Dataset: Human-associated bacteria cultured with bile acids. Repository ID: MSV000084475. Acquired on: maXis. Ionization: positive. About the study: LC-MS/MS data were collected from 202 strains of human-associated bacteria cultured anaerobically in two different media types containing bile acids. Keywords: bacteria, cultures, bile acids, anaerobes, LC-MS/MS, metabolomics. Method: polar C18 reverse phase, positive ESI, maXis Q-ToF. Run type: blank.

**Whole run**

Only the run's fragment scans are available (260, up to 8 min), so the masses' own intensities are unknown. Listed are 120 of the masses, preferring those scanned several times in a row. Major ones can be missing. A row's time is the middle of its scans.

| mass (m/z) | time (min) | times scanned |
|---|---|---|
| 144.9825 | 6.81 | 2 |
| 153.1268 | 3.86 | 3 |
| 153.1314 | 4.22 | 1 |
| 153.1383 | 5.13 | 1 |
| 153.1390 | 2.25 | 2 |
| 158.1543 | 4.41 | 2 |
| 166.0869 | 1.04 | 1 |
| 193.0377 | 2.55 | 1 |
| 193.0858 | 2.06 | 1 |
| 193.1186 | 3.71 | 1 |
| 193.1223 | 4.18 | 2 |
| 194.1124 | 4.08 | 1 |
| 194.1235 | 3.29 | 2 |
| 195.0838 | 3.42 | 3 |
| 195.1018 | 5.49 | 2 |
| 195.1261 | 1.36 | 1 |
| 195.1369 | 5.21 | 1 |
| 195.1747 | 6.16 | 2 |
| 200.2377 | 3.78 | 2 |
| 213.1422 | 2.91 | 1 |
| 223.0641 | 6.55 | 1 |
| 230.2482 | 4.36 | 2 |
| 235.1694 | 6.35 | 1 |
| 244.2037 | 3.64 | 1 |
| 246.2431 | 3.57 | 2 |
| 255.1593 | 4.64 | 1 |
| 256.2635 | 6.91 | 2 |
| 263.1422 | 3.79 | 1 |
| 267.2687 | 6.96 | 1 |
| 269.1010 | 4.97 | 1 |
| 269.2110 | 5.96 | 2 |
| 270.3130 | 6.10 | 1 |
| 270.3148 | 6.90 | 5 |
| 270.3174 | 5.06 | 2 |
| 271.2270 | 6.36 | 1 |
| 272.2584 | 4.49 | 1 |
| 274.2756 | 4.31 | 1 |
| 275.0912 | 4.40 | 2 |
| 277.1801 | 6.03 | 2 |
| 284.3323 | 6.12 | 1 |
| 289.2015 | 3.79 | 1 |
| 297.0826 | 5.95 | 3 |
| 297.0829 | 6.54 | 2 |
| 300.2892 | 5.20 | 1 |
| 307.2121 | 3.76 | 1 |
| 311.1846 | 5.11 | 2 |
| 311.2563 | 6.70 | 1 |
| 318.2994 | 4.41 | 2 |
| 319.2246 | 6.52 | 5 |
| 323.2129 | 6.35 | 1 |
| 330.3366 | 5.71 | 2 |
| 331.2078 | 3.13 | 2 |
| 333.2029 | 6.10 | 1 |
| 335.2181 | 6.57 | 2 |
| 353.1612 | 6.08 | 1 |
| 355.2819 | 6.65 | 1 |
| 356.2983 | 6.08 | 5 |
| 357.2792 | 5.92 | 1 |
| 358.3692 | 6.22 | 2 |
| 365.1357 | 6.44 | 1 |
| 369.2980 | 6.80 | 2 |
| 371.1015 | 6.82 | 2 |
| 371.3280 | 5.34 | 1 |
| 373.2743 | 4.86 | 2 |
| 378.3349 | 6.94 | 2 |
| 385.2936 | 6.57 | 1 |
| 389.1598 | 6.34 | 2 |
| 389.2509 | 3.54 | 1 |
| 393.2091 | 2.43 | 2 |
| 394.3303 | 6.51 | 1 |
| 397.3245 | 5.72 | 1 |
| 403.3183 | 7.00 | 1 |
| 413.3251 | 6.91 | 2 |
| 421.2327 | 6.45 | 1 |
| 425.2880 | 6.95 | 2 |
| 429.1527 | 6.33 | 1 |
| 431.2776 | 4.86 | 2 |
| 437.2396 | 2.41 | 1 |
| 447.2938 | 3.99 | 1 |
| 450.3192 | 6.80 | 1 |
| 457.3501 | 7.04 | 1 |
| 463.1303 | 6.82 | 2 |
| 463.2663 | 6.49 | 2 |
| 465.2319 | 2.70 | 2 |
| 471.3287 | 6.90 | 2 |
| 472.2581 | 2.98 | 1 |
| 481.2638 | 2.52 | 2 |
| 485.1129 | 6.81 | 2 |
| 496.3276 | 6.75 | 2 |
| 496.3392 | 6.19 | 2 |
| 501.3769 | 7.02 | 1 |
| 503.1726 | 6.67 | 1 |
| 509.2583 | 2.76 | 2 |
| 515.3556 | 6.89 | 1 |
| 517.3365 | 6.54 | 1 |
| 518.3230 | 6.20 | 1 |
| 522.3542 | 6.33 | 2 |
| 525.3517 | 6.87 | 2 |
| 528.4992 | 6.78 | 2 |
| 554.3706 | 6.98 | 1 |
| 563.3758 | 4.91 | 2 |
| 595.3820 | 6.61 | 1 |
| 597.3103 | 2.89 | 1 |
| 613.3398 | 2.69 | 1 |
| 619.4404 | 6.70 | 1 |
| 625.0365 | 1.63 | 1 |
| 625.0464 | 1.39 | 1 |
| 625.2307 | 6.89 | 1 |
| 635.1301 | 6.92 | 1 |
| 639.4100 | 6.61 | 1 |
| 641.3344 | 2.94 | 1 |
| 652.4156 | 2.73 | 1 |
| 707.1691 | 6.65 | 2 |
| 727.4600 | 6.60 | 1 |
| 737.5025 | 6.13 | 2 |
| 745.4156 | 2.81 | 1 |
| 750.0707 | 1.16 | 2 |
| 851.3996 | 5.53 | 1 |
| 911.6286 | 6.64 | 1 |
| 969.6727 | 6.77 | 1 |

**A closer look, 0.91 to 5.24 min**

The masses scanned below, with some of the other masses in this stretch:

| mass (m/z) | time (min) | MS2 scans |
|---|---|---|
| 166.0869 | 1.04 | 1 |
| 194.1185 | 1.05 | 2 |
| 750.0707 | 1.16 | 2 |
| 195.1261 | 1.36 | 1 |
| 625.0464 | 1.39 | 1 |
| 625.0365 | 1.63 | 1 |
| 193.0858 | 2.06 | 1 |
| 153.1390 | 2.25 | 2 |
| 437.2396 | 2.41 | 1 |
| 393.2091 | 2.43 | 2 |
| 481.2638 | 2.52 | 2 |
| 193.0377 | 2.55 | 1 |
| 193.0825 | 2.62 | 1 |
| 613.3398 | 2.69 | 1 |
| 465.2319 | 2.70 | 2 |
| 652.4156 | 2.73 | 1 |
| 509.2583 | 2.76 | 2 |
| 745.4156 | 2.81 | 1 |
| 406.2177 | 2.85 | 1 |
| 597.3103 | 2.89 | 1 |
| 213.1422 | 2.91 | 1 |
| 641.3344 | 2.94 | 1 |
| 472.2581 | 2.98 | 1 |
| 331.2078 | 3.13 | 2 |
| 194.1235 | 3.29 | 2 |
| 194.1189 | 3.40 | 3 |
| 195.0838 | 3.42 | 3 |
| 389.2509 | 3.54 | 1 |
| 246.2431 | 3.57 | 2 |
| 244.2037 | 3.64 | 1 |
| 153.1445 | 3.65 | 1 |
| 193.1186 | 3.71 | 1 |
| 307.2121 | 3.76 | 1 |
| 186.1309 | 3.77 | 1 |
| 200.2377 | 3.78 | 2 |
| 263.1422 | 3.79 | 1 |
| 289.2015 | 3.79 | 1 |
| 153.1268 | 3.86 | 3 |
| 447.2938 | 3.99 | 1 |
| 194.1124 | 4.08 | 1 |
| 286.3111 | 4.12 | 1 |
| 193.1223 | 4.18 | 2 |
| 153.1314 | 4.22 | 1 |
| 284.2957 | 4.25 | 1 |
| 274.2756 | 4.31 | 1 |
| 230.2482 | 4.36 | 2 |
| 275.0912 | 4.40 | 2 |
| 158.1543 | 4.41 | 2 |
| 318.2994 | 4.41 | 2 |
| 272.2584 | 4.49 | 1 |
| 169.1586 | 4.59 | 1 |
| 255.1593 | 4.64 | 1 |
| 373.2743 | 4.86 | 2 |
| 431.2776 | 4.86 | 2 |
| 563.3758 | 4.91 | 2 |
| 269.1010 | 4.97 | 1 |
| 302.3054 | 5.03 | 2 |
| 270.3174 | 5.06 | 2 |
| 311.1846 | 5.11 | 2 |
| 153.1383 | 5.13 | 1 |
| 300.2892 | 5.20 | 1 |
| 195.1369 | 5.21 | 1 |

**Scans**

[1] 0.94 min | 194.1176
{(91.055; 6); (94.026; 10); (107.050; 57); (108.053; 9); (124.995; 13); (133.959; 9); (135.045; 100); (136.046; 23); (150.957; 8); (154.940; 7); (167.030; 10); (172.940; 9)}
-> Composition C11H16NO2+; not identified further. A better scan would help confirm this.

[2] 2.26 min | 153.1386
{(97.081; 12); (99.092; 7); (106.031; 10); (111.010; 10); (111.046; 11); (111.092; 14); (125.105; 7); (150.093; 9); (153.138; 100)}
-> Composition C9H17N2+; not identified further.

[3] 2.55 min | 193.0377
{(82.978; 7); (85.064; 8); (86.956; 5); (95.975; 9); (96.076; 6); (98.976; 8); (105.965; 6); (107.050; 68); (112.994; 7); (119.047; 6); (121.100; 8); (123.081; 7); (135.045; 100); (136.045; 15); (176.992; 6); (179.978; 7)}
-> Unknown.

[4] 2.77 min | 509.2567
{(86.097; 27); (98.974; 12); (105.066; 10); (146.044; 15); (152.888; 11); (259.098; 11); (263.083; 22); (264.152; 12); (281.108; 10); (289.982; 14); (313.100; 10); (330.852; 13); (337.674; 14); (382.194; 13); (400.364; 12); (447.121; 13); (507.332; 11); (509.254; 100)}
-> Fragments with one fitting formula: 105.066 C3H9N2O2+.

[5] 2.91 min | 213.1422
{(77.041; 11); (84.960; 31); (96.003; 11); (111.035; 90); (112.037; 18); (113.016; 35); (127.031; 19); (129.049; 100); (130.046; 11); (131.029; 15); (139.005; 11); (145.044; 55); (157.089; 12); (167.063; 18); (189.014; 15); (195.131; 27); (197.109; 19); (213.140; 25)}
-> Mass differences fit H2O to 195.131.

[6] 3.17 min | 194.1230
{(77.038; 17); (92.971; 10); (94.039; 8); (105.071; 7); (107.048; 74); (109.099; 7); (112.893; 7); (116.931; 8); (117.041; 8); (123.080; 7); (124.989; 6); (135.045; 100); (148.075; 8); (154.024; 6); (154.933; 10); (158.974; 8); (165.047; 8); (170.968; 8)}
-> Unassigned.

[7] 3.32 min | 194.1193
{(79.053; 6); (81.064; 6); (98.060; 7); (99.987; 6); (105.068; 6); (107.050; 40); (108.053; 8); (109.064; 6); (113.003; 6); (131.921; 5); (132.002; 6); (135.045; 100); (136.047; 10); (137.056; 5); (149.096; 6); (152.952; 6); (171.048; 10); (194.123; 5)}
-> Mass differences fit C3H9N to 135.045. Fragments with one fitting formula: 149.096 C10H13O+, 107.050 C7H7O+.

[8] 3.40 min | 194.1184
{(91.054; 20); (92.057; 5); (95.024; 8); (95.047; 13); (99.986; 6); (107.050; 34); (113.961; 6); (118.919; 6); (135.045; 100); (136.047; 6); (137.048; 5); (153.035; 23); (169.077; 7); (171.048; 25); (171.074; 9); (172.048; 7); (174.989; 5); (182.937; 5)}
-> Tentative composition C11H16NO2+.
Peaks: 135.045: C8H7O2+ loss of C3H9N; 107.050: C7H7O+ loss of C4H9NO; 91.054: C7H7+

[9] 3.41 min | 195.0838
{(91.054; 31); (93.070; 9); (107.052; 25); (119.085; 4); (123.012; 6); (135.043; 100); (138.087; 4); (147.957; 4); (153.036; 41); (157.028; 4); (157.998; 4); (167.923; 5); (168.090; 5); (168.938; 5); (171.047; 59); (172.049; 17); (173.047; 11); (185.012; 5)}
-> Mass differences fit C3H6 to 153.036. Fragments with one fitting formula: 93.070 C7H9+, 91.054 C7H7+. Often a marker: 91.054 (benzyl or tropylium); isomers are possible.

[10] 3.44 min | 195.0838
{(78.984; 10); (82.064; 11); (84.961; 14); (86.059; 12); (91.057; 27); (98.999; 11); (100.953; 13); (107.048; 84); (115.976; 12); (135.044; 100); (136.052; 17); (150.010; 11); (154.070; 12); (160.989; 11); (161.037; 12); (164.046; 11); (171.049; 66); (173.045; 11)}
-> Fragments with one fitting formula: 86.059 C4H8NO+.

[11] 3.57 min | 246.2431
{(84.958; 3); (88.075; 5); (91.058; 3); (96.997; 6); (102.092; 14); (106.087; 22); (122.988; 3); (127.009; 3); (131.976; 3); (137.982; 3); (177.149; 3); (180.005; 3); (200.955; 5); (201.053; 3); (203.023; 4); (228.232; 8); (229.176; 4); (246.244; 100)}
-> Composition C14H32NO2+; not identified further.

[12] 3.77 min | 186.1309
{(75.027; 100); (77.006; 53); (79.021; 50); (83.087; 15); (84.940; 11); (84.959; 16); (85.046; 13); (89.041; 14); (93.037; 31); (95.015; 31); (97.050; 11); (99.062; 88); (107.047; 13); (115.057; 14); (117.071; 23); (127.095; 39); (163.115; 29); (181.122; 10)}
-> Tentative composition C10H20NS+. Some main peaks are unassigned, so the spectrum may be mixed.

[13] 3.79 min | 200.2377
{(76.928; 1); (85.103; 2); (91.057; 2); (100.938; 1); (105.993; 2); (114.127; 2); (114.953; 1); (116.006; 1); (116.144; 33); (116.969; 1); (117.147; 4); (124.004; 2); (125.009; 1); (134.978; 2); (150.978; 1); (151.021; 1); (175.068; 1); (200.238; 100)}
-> Tentative composition C13H30N+. Class: Organonitrogen compounds.
Peaks: 200.238: precursor; 116.144: C7H18N+ loss of C6H12; 114.127: C7H16N+ loss of C6H14

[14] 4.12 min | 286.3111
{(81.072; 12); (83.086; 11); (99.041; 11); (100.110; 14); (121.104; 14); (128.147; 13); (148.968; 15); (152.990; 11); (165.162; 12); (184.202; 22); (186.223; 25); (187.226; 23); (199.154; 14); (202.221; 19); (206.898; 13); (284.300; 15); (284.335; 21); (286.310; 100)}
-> Fragments with one fitting formula: 83.086 C6H11+.

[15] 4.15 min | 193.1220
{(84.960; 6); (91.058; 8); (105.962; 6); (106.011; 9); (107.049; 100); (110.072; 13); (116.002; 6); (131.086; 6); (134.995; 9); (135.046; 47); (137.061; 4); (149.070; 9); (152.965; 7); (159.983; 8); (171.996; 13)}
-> C12H17O2+; most likely C12H16O2 as [M+H]+. No structure assigned.
Peaks: 137.061: C8H9O2+ loss of C4H8; 131.086: C10H11+ loss of C2H6O2; 107.049: C7H7O+ loss of C5H10O

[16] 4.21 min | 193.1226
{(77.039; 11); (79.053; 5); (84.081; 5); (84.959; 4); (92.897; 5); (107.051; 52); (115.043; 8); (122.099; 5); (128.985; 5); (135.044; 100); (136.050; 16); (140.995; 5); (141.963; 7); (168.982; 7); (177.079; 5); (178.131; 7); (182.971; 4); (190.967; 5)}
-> C12H17O2+; most likely C12H16O2 as [M+H]+. No structure assigned.
Peaks: 135.044: C8H7O2+ loss of C4H10; 79.053: C6H7+; 77.039: C6H5+

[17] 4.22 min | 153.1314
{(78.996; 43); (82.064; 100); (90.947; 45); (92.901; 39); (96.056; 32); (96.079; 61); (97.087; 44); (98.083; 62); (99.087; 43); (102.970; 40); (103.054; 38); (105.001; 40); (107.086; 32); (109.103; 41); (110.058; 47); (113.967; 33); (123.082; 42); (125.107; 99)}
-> No annotation.

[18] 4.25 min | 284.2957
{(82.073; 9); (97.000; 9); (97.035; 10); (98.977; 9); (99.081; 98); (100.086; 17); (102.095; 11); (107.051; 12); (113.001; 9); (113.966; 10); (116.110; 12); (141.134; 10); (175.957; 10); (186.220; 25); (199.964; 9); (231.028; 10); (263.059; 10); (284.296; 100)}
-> Tentative composition C18H38NO+.

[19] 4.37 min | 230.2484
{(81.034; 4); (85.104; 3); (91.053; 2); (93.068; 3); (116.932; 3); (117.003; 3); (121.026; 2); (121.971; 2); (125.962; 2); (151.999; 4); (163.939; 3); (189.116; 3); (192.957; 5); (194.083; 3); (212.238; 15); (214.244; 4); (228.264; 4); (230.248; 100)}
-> Tentative composition C14H32NO+.

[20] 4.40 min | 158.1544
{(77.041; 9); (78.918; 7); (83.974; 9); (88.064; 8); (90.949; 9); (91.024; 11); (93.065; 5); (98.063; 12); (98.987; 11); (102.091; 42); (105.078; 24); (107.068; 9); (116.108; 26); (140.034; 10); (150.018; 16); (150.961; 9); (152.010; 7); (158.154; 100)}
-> Tentative composition C9H20NO+.

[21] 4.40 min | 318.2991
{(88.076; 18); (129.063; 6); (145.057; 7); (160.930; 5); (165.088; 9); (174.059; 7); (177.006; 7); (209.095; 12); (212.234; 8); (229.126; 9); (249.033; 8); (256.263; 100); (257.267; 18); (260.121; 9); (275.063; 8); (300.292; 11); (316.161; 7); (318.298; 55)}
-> Fragments with one fitting formula: 88.076 C4H10NO+. Tentative formulas, best first: C18H40NO3+ 0.39.

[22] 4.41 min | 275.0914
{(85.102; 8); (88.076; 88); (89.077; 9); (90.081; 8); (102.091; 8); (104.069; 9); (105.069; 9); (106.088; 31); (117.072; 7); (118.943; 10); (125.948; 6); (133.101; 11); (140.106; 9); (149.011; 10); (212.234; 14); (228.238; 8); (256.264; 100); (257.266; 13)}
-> Fragments with one fitting formula: 133.101 C10H13+, 88.076 C4H10NO+.

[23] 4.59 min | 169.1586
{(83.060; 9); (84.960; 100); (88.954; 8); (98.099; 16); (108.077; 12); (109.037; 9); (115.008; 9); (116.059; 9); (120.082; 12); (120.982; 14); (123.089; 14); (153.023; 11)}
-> No annotation.

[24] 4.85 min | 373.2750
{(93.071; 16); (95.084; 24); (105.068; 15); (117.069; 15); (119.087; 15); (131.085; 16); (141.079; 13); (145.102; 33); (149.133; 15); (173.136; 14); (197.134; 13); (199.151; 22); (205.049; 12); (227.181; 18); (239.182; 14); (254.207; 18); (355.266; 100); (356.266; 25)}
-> Composition C24H37O3+; not identified further.

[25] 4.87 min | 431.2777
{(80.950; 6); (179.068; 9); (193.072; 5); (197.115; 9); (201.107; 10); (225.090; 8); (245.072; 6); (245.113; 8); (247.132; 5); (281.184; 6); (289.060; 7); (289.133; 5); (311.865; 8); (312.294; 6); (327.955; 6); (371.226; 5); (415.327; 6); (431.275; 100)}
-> Composition C24H40NaO5+; not identified further. A better scan would help confirm this.

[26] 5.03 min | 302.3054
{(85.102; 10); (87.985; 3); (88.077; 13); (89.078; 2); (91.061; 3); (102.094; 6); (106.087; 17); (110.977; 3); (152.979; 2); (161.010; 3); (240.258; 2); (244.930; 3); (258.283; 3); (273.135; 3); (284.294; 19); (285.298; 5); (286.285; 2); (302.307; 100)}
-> Composition C18H40NO2+; not identified further.

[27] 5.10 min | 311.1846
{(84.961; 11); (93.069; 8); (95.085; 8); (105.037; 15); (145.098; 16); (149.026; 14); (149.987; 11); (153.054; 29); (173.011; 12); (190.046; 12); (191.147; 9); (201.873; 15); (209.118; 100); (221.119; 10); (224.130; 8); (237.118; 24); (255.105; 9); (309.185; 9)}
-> Composition C17H27O5+; not identified further. A better scan would help confirm this.

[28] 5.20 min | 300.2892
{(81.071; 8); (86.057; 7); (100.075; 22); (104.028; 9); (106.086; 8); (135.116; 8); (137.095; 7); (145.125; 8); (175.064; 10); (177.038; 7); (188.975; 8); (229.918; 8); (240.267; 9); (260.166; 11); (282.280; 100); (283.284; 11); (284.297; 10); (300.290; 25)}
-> C18H38NO2+; most likely C18H37NO2 as [M+H]+. No structure assigned.
Peaks: 300.290: precursor; 282.280: C18H36NO+ loss of H2O; 135.116: C10H15+; 106.086: C4H12NO2+; 100.075: C5H10NO+

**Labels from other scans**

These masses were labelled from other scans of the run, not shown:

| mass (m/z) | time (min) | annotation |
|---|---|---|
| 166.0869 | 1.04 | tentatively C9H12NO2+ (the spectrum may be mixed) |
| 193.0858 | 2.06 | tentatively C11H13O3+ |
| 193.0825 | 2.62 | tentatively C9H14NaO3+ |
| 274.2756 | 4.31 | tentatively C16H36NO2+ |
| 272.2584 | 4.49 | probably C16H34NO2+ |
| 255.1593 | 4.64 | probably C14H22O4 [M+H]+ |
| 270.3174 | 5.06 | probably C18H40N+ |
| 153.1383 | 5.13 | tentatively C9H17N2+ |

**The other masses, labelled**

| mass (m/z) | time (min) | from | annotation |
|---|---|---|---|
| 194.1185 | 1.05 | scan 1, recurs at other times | probably C11H16NO2+ (perhaps background, or a peak's tail) |
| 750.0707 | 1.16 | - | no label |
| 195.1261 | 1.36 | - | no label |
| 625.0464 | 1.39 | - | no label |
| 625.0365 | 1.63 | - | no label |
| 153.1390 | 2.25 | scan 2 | probably C9H17N2+ |
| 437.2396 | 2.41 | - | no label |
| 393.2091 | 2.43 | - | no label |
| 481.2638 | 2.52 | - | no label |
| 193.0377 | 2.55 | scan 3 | no label |
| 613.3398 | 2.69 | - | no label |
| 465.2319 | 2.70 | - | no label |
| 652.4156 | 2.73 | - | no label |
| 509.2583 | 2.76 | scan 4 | no label |
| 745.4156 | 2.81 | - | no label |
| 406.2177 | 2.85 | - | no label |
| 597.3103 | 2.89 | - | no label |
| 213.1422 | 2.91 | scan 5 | no label |
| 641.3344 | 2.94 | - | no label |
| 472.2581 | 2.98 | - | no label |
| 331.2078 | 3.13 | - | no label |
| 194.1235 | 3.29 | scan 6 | no label |
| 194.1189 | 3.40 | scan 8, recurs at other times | tentatively C11H16NO2+ (perhaps background, or a peak's tail) |
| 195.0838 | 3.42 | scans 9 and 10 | no label |
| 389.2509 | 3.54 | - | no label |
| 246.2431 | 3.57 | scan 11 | probably C14H32NO2+ |
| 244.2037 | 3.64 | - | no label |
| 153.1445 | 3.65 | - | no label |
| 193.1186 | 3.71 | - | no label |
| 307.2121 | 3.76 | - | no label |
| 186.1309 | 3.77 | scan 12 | tentatively C10H20NS+ (the spectrum may be mixed) |
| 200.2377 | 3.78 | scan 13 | tentatively C13H30N+ |
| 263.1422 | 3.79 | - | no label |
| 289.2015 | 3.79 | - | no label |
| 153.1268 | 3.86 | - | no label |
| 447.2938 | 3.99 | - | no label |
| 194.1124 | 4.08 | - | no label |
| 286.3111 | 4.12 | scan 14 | no label |
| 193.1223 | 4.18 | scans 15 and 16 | probably C12H16O2 [M+H]+ |
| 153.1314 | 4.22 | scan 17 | no label |
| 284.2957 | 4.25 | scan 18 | tentatively C18H38NO+ |
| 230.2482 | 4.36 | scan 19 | tentatively C14H32NO+ |
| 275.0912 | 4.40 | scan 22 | no label |
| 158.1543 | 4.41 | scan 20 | tentatively C9H20NO+ |
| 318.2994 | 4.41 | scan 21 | no label |
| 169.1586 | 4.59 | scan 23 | no label |
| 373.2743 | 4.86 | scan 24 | probably C24H37O3+ |
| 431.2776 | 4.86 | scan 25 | probably C24H40NaO5+ |
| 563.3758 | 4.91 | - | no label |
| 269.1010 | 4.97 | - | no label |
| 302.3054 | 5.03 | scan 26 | probably C18H40NO2+ |
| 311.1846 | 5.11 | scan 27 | probably C17H27O5+ |
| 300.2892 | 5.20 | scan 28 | probably C18H37NO2 [M+H]+ |
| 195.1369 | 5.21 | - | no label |